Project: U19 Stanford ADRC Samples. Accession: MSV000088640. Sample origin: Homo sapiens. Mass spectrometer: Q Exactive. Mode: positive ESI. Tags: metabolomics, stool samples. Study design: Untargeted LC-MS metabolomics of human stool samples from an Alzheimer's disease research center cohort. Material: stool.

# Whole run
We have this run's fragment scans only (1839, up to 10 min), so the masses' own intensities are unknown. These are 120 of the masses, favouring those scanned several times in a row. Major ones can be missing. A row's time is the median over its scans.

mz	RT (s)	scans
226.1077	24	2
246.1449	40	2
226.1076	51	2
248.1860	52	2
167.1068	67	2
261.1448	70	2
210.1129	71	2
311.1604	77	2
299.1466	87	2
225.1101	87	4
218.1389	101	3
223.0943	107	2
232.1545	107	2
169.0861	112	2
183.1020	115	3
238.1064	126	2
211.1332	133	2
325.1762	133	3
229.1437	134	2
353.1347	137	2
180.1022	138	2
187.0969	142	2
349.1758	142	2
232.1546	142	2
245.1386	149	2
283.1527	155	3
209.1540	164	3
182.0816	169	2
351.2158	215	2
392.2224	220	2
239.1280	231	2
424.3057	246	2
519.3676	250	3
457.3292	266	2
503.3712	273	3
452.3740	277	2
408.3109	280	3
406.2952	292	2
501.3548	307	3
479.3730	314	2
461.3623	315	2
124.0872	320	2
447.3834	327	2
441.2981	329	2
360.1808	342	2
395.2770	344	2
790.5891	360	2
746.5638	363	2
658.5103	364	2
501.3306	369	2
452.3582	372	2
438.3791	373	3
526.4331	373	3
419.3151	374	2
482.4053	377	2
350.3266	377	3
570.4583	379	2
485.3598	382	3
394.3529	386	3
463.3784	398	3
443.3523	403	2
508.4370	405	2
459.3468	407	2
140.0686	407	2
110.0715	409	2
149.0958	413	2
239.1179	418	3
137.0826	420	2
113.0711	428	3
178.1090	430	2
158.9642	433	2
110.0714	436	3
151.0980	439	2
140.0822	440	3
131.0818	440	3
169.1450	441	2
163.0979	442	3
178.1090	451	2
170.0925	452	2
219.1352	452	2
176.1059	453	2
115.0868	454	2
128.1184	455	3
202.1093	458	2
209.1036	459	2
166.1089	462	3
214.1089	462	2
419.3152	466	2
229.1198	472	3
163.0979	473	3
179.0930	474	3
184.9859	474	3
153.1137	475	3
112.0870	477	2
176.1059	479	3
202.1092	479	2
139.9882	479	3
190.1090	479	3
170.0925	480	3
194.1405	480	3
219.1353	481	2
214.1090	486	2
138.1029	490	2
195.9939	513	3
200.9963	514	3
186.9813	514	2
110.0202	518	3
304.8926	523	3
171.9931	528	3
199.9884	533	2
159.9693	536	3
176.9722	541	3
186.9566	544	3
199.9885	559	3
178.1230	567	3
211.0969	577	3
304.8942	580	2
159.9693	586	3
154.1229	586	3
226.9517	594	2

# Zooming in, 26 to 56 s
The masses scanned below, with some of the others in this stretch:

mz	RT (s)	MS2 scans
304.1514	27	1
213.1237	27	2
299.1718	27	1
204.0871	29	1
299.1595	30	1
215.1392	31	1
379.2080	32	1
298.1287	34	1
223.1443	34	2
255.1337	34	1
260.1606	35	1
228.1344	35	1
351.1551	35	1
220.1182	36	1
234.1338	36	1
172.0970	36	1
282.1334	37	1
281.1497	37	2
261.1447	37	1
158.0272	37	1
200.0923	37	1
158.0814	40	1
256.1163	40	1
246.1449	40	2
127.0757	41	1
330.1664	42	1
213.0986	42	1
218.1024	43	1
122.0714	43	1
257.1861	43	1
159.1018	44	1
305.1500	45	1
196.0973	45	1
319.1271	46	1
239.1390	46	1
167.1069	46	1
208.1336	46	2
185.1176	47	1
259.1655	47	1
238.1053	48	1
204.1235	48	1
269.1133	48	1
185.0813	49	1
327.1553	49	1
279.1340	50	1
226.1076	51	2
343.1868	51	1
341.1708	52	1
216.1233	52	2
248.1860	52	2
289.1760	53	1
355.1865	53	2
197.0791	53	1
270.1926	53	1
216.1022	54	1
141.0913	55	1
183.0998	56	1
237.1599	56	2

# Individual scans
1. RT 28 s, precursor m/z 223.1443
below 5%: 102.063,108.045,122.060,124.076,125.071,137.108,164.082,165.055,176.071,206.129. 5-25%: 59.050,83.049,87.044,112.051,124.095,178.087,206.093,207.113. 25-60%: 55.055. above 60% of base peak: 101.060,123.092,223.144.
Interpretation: Composition C12H19N2O2+; not identified further. Confidence 0.96.
Assigned peaks: 223.144 = precursor; 207.113 = C11H15N2O2+ (CH4 lost); 178.087 = C10H12NO2+ (C2H7N lost); 123.092 = C7H11N2+; 101.060 = C5H9O2+; 87.044 = C4H7O2+; 83.049 = C5H7O+; 59.050 = C3H7O+; 55.055 = C4H7+

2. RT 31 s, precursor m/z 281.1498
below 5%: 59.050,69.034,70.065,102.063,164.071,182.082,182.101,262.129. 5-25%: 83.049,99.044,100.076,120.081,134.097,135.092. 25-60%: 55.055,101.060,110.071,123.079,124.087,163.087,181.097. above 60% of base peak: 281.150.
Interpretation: C14H21N2O4+; most likely C14H20N2O4 as [M+H]+. No structure assigned. Confidence 0.83. Class: Carboxylic acids and derivatives. This scan alone may not settle the call.
Assigned peaks: 281.150 = precursor; 182.082 = C9H12NO3+ (C5H9NO lost); 181.097 = C9H13N2O2+; 164.071 = C9H10NO2+; 163.087 = C9H11N2O+; 135.092 = C8H11N2+; 134.097 = C9H12N+; 120.081 = C8H10N+; 101.060 = C5H9O2+; 100.076 = C5H10NO+; 99.044 = C5H7O2+; 83.049 = C5H7O+; 70.065 = C4H8N+; 69.034 = C4H5O+; 59.050 = C3H7O+; 55.055 = C4H7+

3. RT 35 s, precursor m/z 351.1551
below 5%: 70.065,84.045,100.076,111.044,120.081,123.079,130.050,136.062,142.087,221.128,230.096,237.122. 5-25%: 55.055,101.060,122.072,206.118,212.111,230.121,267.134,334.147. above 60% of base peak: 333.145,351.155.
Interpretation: Ion formula probably C17H23N2O6+. Confidence 0.60.
Assigned peaks: 351.155 = precursor; 333.145 = C17H21N2O5+ (H2O lost); 267.134 = C13H19N2O4+ (C4H4O2 lost); 221.128 = C12H17N2O2+; 206.118 = C12H16NO2+; 142.087 = C7H12NO2+; 130.050 = C5H8NO3+; 120.081 = C8H10N+; 111.044 = C6H7O2+; 101.060 = C5H9O2+; 100.076 = C5H10NO+; 84.045 = C4H6NO+; 70.065 = C4H8N+; 55.055 = C4H7+

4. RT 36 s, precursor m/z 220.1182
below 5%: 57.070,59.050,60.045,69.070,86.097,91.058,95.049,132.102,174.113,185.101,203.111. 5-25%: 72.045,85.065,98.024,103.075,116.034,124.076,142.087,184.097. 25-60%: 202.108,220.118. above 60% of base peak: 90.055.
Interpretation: pantothenic acid, C9H17NO5, [M+H]+, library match (level 2). SMILES CC(C)(CO)C(O)C(=O)NCCC(=O)O. Belongs to Organic oxygen compounds > Organooxygen compounds.
Assigned peaks: 220.118 = precursor; 202.108 = C9H16NO4+ (H2O lost); 184.097 = C9H14NO3+ (2 H2O lost); 174.113 = C8H16NO3+ (CH2O2 lost); 142.087 = C7H12NO2+ (C2H6O3 lost); 124.076 = C7H10NO+; 116.034 = C4H6NO3+ (piece *C(=O)NCCC(=O)O); 103.075 = C5H11O2+ (piece *C(O)C(C)(C)CO); 98.024 = C4H4NO2+; 95.049 = C6H7O+; 90.055 = C3H8NO2+; 86.097 = C5H12N+; 85.065 = C5H9O+; 72.045 = C3H6NO+; 69.070 = C5H9+; 59.050 = C3H7O+; 57.070 = C4H9+

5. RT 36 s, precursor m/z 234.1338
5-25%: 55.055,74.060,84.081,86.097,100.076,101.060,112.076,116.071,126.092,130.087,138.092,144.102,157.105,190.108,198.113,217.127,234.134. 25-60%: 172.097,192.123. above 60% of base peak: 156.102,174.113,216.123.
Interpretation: Composition C10H20NO5+; not identified further. Confidence 1.00.
Assigned peaks: 234.134 = precursor; 216.123 = C10H18NO4+ (H2O lost); 198.113 = C10H16NO3+ (2 H2O lost); 192.123 = C8H18NO4+ (C2H2O lost); 190.108 = C8H16NO4+ (C2H4O lost); 174.113 = C8H16NO3+ (C2H4O2 lost); 172.097 = C8H14NO3+ (C2H6O2 lost); 156.102 = C8H14NO2+ (C2H6O3 lost); 144.102 = C7H14NO2+ (C3H6O3 lost); 138.092 = C8H12NO+; 130.087 = C6H12NO2+; 126.092 = C7H12NO+; 116.071 = C5H10NO2+; 112.076 = C6H10NO+; 101.060 = C5H9O2+; 100.076 = C5H10NO+; 86.097 = C5H12N+; 84.081 = C5H10N+; 74.060 = C3H8NO+; 55.055 = C4H7+

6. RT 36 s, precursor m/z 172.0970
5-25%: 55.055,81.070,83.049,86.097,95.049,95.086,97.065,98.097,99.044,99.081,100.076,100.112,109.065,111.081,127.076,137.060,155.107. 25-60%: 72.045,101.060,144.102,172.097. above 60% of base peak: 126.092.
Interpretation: Composition C8H14NO3+; not identified further. Confidence 0.98.
Assigned peaks: 172.097 = precursor; 144.102 = C7H14NO2+ (CO lost); 137.060 = C8H9O2+ (H2O + NH3 lost); 127.076 = C7H11O2+ (CH3NO lost); 126.092 = C7H12NO+ (CH2O2 lost); 111.081 = C7H11O+ (CH3NO2 lost); 109.065 = C7H9O+ (CH5NO2 lost); 101.060 = C5H9O2+ (C3H5NO lost); 100.112 = C6H14N+ (C2O3 lost); 100.076 = C5H10NO+ (C3H4O2 lost); 99.081 = C6H11O+ (C2H3NO2 lost); 99.044 = C5H7O2+ (C3H7NO lost); 98.097 = C6H12N+ (C2H2O3 lost); 97.065 = C6H9O+ (C2H5NO2 lost); 95.086 = C7H11+ (CH3NO3 lost); 95.049 = C6H7O+ (C2H7NO2 lost); 86.097 = C5H12N+ (C3H2O3 lost); 83.049 = C5H7O+ (C3H7NO2 lost); 81.070 = C6H9+ (C2H5NO3 lost); 72.045 = C3H6NO+; 55.055 = C4H7+

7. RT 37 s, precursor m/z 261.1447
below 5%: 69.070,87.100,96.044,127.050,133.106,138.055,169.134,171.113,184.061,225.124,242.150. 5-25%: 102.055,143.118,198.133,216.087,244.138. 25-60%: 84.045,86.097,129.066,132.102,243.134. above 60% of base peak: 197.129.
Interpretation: C11H21N2O5+; most likely C11H20N2O5 as [M+H]+. No structure assigned. Confidence 0.98. Class: Carboxylic acids and derivatives.
Chance of each structure for C11H20N2O5 [M+H]+: 43% glutamylisoleucine, CCC(C)C(NC(=O)C(N)CCC(=O)O)C(=O)O; 3% Glu-Leu, CC(C)CC(NC(=O)C(N)CCC(=O)O)C(=O)O; 3% gamma-Glu-Ile, CCC(C)C(NC(=O)CCC(N)C(=O)O)C(=O)O; 51% other
Assigned peaks: 243.134 = C11H19N2O4+ (H2O lost); 225.124 = C11H17N2O3+ (2 H2O lost); 216.087 = C9H14NO5+ (C2H7N lost); 197.129 = C10H17N2O2+ (CH2O2 + H2O lost); 143.118 = C7H15N2O+; 132.102 = C6H14NO2+; 129.066 = C5H9N2O2+; 102.055 = C4H8NO2+; 86.097 = C5H12N+; 84.045 = C4H6NO+

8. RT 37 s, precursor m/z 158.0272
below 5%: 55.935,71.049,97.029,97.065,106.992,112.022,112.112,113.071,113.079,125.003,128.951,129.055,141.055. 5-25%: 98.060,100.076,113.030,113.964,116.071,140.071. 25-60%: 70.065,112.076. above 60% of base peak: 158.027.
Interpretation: Ion formula probably C6H8NO2S+. The call may need more than this one scan.

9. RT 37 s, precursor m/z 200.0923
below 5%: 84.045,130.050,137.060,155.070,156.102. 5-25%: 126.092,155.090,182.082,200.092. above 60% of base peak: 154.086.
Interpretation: Composition C9H14NO4+; not identified further. Confidence 1.00. Class: Carboxylic acids and derivatives.
Assigned peaks: 200.092 = precursor; 182.082 = C9H12NO3+ (H2O lost); 155.070 = C8H11O3+ (CH3NO lost); 154.086 = C8H12NO2+ (CH2O2 lost); 126.092 = C7H12NO+ (C2H2O3 lost); 84.045 = C4H6NO+

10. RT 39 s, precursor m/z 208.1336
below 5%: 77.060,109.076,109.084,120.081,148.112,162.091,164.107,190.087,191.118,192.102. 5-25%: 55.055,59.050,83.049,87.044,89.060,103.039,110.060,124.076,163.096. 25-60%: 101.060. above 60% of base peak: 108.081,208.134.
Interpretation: Composition C12H18NO2+; not identified further. Confidence 1.00.
Assigned peaks: 208.134 = precursor; 148.112 = C10H14N+ (C2H4O2 lost); 124.076 = C7H10NO+ (C5H8O lost); 120.081 = C8H10N+ (C4H8O2 lost); 110.060 = C6H8NO+ (C6H10O lost); 108.081 = C7H10N+; 101.060 = C5H9O2+; 87.044 = C4H7O2+; 83.049 = C5H7O+; 77.060 = C3H9O2+; 59.050 = C3H7O+; 55.055 = C4H7+

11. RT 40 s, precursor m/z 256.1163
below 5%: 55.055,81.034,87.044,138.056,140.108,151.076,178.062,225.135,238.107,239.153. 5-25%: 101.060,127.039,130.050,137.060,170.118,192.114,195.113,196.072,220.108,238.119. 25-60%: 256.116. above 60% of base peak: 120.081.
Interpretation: Ion formula probably C10H19NNaO5+. This ion alone may not settle the call. Confidence 0.66.
Assigned peaks: 256.116 = precursor; 170.118 = C9H16NO2+ (CH3NaO3 lost); 151.076 = C9H11O2+; 137.060 = C8H9O2+; 130.050 = C5H8NO3+; 127.039 = C6H7O3+; 120.081 = C8H10N+; 101.060 = C5H9O2+

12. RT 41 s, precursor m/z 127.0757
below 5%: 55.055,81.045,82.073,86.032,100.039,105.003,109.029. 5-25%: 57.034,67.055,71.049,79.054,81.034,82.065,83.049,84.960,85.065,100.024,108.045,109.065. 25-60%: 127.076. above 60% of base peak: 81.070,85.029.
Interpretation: Composition C7H11O2+; not identified further. Confidence 1.00.
Assigned peaks: 127.076 = precursor; 109.065 = C7H9O+ (H2O lost); 85.065 = C5H9O+ (C2H2O lost); 85.029 = C4H5O2+ (C3H6 lost); 83.049 = C5H7O+ (C2H4O lost); 81.070 = C6H9+ (CH2O2 lost); 81.034 = C5H5O+ (C2H6O lost); 79.054 = C6H7+ (CH4O2 lost); 71.049 = C4H7O+ (C3H4O lost); 67.055 = C5H7+ (C2H4O2 lost); 57.034 = C3H5O+ (C4H6O lost)

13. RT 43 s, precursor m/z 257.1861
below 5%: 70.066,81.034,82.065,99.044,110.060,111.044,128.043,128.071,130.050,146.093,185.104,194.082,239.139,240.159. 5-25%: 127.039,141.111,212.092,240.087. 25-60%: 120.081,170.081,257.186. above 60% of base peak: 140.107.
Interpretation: Ion formula probably C13H25N2O3+. Confidence 0.84.
Assigned peaks: 257.186 = precursor; 170.081 = C8H12NO3+ (C5H13N lost); 140.107 = C8H14NO+; 127.039 = C6H7O3+; 120.081 = C8H10N+

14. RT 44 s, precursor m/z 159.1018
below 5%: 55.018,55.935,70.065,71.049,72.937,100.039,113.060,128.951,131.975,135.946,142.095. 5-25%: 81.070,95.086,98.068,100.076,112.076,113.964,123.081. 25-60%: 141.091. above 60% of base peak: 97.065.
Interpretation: C8H15O3+; most likely C8H14O3 as [M+H]+. No structure assigned. Confidence 0.91.
Assigned peaks: 141.091 = C8H13O2+ (H2O lost); 123.081 = C8H11O+ (2 H2O lost); 97.065 = C6H9O+ (C2H6O2 lost); 95.086 = C7H11+ (CH2O2 + H2O lost); 81.070 = C6H9+ (C2H6O3 lost)

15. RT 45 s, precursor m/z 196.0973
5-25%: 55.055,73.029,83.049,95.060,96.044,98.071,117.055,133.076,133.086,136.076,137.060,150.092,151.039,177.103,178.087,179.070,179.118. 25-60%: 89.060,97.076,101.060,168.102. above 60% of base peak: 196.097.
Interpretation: Ion formula probably C10H14NO3+. Confidence 0.63.
Assigned peaks: 196.097 = precursor; 179.070 = C10H11O3+ (NH3 lost); 178.087 = C10H12NO2+ (H2O lost); 168.102 = C9H14NO2+ (CO lost); 151.039 = C8H7O3+ (C2H7N lost); 150.092 = C9H12NO+ (CH2O2 lost); 137.060 = C8H9O2+ (C2H5NO lost); 136.076 = C8H10NO+ (C2H4O2 lost); 117.055 = C5H9O3+ (C5H5N lost); 101.060 = C5H9O2+ (C5H5NO lost); 96.044 = C5H6NO+; 89.060 = C4H9O2+; 83.049 = C5H7O+; 73.029 = C3H5O2+; 55.055 = C4H7+

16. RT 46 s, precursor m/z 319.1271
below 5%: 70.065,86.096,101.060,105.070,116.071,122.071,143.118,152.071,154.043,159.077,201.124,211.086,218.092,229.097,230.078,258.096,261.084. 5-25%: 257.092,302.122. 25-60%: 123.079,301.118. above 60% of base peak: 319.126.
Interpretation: By mass alone: 152.071 C8H10NO2+, 143.118 C7H15N2O+, 122.071 C6H8N3+, 101.060 C5H9O2+, 86.096 C5H12N+.

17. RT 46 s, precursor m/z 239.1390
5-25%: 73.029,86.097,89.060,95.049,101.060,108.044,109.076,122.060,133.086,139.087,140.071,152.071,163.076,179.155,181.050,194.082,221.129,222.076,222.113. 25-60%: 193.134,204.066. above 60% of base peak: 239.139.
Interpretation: Ion formula probably C12H19N2O3+. Confidence 0.84.
Assigned peaks: 239.139 = precursor; 222.113 = C12H16NO3+ (NH3 lost); 221.129 = C12H17N2O2+ (H2O lost); 194.082 = C10H12NO3+ (C2H7N lost); 193.134 = C11H17N2O+ (CH2O2 lost); 163.076 = C10H11O2+ (C2H8N2O lost); 152.071 = C8H10NO2+ (C4H9NO lost); 140.071 = C7H10NO2+ (C5H9NO lost); 139.087 = C7H11N2O+; 122.060 = C7H8NO+; 109.076 = C6H9N2+; 108.044 = C6H6NO+; 101.060 = C5H9O2+; 95.049 = C6H7O+; 86.097 = C5H12N+; 73.029 = C3H5O2+

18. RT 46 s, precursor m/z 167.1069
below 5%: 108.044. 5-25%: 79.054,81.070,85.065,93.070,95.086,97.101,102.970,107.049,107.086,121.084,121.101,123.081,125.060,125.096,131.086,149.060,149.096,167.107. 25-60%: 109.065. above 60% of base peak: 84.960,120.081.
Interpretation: Losses from the precursor: C2H2O to 125.096, C2H4O2 to 107.086. By mass alone: 149.096 C10H13O+, 125.096 C8H13O+, 125.060 C7H9O2+, 123.081 C8H11O+, 121.101 C9H13+, 120.081 C8H10N+, 109.065 C7H9O+, 107.086 C8H11+, 107.049 C7H7O+, 97.101 C7H13+, 95.086 C7H11+, 93.070 C7H9+, 85.065 C5H9O+, 81.070 C6H9+, 79.054 C6H7+. Commonly read as 120.081 (phenylalanine immonium), though other structures fit.

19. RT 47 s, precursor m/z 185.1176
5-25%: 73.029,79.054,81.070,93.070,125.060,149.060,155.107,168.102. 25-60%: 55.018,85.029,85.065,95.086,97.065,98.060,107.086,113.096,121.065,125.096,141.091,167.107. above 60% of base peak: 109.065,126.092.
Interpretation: C10H17O3+; most likely C10H16O3 as [M+H]+. No structure assigned. Confidence 0.77.
Assigned peaks: 167.107 = C10H15O2+ (H2O lost); 155.107 = C9H15O2+ (CH2O lost); 141.091 = C8H13O2+ (C2H4O lost); 125.096 = C8H13O+ (C2H4O2 lost); 125.060 = C7H9O2+ (C3H8O lost); 121.065 = C8H9O+; 113.096 = C7H13O+ (C3H4O2 lost); 109.065 = C7H9O+ (C3H8O2 lost); 107.086 = C8H11+ (C2H6O3 lost); 97.065 = C6H9O+ (C4H8O2 lost); 95.086 = C7H11+ (C3H6O3 lost); 93.070 = C7H9+ (C3H8O3 lost); 85.065 = C5H9O+; 85.029 = C4H5O2+; 81.070 = C6H9+; 79.054 = C6H7+; 73.029 = C3H5O2+; 55.018 = C3H3O+

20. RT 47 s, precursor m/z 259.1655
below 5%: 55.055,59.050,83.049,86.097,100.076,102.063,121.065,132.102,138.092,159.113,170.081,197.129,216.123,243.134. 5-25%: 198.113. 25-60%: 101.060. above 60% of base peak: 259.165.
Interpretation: Composition C12H23N2O4+; not identified further. Confidence 0.99.
Assigned peaks: 259.165 = precursor; 216.123 = C10H18NO4+ (C2H5N lost); 198.113 = C10H16NO3+ (C2H7NO lost); 159.113 = C7H15N2O2+; 121.065 = C8H9O+; 101.060 = C5H9O2+; 100.076 = C5H10NO+; 83.049 = C5H7O+; 55.055 = C4H7+

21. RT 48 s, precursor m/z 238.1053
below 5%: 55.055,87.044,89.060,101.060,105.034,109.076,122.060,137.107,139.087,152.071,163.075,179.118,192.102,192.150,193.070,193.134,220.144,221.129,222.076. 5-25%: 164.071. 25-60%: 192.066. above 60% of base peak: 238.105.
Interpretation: Ion formula probably C10H17NNaO4+. This ion alone may not settle the call.

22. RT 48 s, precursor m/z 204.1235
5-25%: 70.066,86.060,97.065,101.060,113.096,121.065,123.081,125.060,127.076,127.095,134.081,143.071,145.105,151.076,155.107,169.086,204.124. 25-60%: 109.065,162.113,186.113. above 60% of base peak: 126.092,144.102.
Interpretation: Composition C9H18NO4+; not identified further. Confidence 0.97.
Assigned peaks: 204.124 = precursor; 186.113 = C9H16NO3+ (H2O lost); 169.086 = C9H13O3+ (H2O + NH3 lost); 162.113 = C7H16NO3+ (C2H2O lost); 151.076 = C9H11O2+ (2 H2O + NH3 lost); 144.102 = C7H14NO2+ (C2H4O2 lost); 143.071 = C7H11O3+ (C2H7NO lost); 134.081 = C5H12NO3+ (C4H6O lost); 127.076 = C7H11O2+ (C2H7NO2 lost); 126.092 = C7H12NO+ (C2H6O3 lost); 125.060 = C7H9O2+; 123.081 = C8H11O+; 121.065 = C8H9O+; 113.096 = C7H13O+ (C2H5NO3 lost); 109.065 = C7H9O+; 101.060 = C5H9O2+; 97.065 = C6H9O+; 86.060 = C4H8NO+; 70.066 = C4H8N+

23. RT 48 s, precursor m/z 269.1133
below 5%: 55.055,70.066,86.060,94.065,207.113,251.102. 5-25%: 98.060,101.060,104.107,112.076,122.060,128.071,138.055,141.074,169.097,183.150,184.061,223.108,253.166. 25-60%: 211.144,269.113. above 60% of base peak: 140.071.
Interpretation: C12H17N2O5+; most likely C12H16N2O5 as [M+H]+. No structure assigned. Confidence 0.81. Class: Carboxylic acids and derivatives. This scan alone may not settle the call.
Assigned peaks: 269.113 = precursor; 223.108 = C11H15N2O3+ (CH2O2 lost); 184.061 = C8H10NO4+ (C4H7NO lost); 169.097 = C8H13N2O2+; 140.071 = C7H10NO2+; 138.055 = C7H8NO2+; 128.071 = C6H10NO2+; 122.060 = C7H8NO+; 112.076 = C6H10NO+; 101.060 = C5H9O2+; 98.060 = C5H8NO+

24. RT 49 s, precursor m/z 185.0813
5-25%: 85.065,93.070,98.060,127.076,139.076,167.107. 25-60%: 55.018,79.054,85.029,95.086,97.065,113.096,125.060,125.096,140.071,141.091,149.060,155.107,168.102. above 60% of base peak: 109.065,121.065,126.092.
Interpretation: Composition C9H13O4+; not identified further. Confidence 0.96.
Assigned peaks: 149.060 = C9H9O2+ (2 H2O lost); 141.091 = C8H13O2+ (CO2 lost); 139.076 = C8H11O2+ (CH2O2 lost); 127.076 = C7H11O2+ (C2H2O2 lost); 125.060 = C7H9O2+ (C2H4O2 lost); 121.065 = C8H9O+ (CH2O2 + H2O lost); 113.096 = C7H13O+ (C2O3 lost); 109.065 = C7H9O+ (C2H4O3 lost); 97.065 = C6H9O+ (C3H4O3 lost); 95.086 = C7H11+ (C2H2O4 lost); 93.070 = C7H9+ (C2H4O4 lost); 85.065 = C5H9O+; 85.029 = C4H5O2+; 79.054 = C6H7+; 55.018 = C3H3O+

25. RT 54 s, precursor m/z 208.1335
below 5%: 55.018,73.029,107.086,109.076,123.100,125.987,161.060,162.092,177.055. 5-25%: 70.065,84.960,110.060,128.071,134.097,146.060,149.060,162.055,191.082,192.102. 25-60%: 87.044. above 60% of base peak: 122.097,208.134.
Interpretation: Composition C12H18NO2+; not identified further. Confidence 0.98.
Chance of each structure for C12H18NO2 [M]+: 21% 4-(2,4,6-trimethylpyridin-1-ium-1-yl)butanoic acid, Cc1cc(C)[n+](CCCC(=O)O)c(C)c1; 79% other
Assigned peaks: 208.134 = precursor; 192.102 = C11H14NO2+ (CH4 lost); 162.092 = C10H12NO+ (C2H6O lost); 149.060 = C9H9O2+ (C3H9N lost); 146.060 = C9H8NO+; 134.097 = C9H12N+ (C3H6O2 lost); 128.071 = C6H10NO2+ (C6H8 lost); 122.097 = C8H12N+ (C4H6O2 lost); 110.060 = C6H8NO+ (C6H10O lost); 107.086 = C8H11+; 87.044 = C4H7O2+; 73.029 = C3H5O2+; 70.065 = C4H8N+; 55.018 = C3H3O+

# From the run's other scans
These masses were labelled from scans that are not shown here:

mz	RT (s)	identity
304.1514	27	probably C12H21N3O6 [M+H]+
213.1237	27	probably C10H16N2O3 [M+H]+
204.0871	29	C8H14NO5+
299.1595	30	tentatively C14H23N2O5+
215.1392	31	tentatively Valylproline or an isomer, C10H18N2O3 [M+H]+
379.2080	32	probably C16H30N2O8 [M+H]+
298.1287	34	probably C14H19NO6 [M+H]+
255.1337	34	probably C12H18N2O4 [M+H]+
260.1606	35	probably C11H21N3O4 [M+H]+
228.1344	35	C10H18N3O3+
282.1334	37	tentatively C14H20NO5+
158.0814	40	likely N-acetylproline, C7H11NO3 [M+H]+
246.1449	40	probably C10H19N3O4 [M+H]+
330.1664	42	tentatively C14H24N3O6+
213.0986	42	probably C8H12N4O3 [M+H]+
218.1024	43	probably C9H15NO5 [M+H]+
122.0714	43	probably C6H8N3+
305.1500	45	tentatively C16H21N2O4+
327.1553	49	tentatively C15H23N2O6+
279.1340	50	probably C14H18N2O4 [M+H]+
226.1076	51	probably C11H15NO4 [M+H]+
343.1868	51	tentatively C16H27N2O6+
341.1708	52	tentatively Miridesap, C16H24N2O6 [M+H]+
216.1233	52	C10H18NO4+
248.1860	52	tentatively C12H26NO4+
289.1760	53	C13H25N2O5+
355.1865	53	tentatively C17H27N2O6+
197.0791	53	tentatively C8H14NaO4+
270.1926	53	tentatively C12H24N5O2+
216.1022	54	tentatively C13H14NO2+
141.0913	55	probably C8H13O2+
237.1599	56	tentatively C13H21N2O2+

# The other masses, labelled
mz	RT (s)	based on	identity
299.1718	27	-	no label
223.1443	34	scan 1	C12H19N2O2+
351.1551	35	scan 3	tentatively C17H23N2O6+
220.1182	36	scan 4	putatively pantothenic acid, C9H17NO5 [M+H]+
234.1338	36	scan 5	C10H20NO5+
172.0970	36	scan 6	C8H14NO3+
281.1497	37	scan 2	probably C14H20N2O4 [M+H]+
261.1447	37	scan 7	probably C11H20N2O5 [M+H]+
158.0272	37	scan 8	tentatively C6H8NO2S+
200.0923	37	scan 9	C9H14NO4+
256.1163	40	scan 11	tentatively C10H19NNaO5+
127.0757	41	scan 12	C7H11O2+
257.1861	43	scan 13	tentatively C13H25N2O3+
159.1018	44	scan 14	probably C8H14O3 [M+H]+
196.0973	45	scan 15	tentatively C10H14NO3+
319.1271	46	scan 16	no label
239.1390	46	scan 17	tentatively C12H19N2O3+
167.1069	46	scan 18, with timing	probably [M+H-H2O]+ of the molecule that gives 185.1176 (C10H16O3)
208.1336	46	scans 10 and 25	C12H18NO2+
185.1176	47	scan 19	probably C10H16O3 [M+H]+
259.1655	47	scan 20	C12H23N2O4+
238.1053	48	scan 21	tentatively C10H17NNaO4+
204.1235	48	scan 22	C9H18NO4+
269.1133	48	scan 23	probably C12H16N2O5 [M+H]+
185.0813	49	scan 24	C9H13O4+
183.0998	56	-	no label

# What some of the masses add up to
- At 47 s, 2 masses probably come from one molecule, C10H16O3: 185.1176 [M+H]+ and 167.1069 [M+H-H2O]+.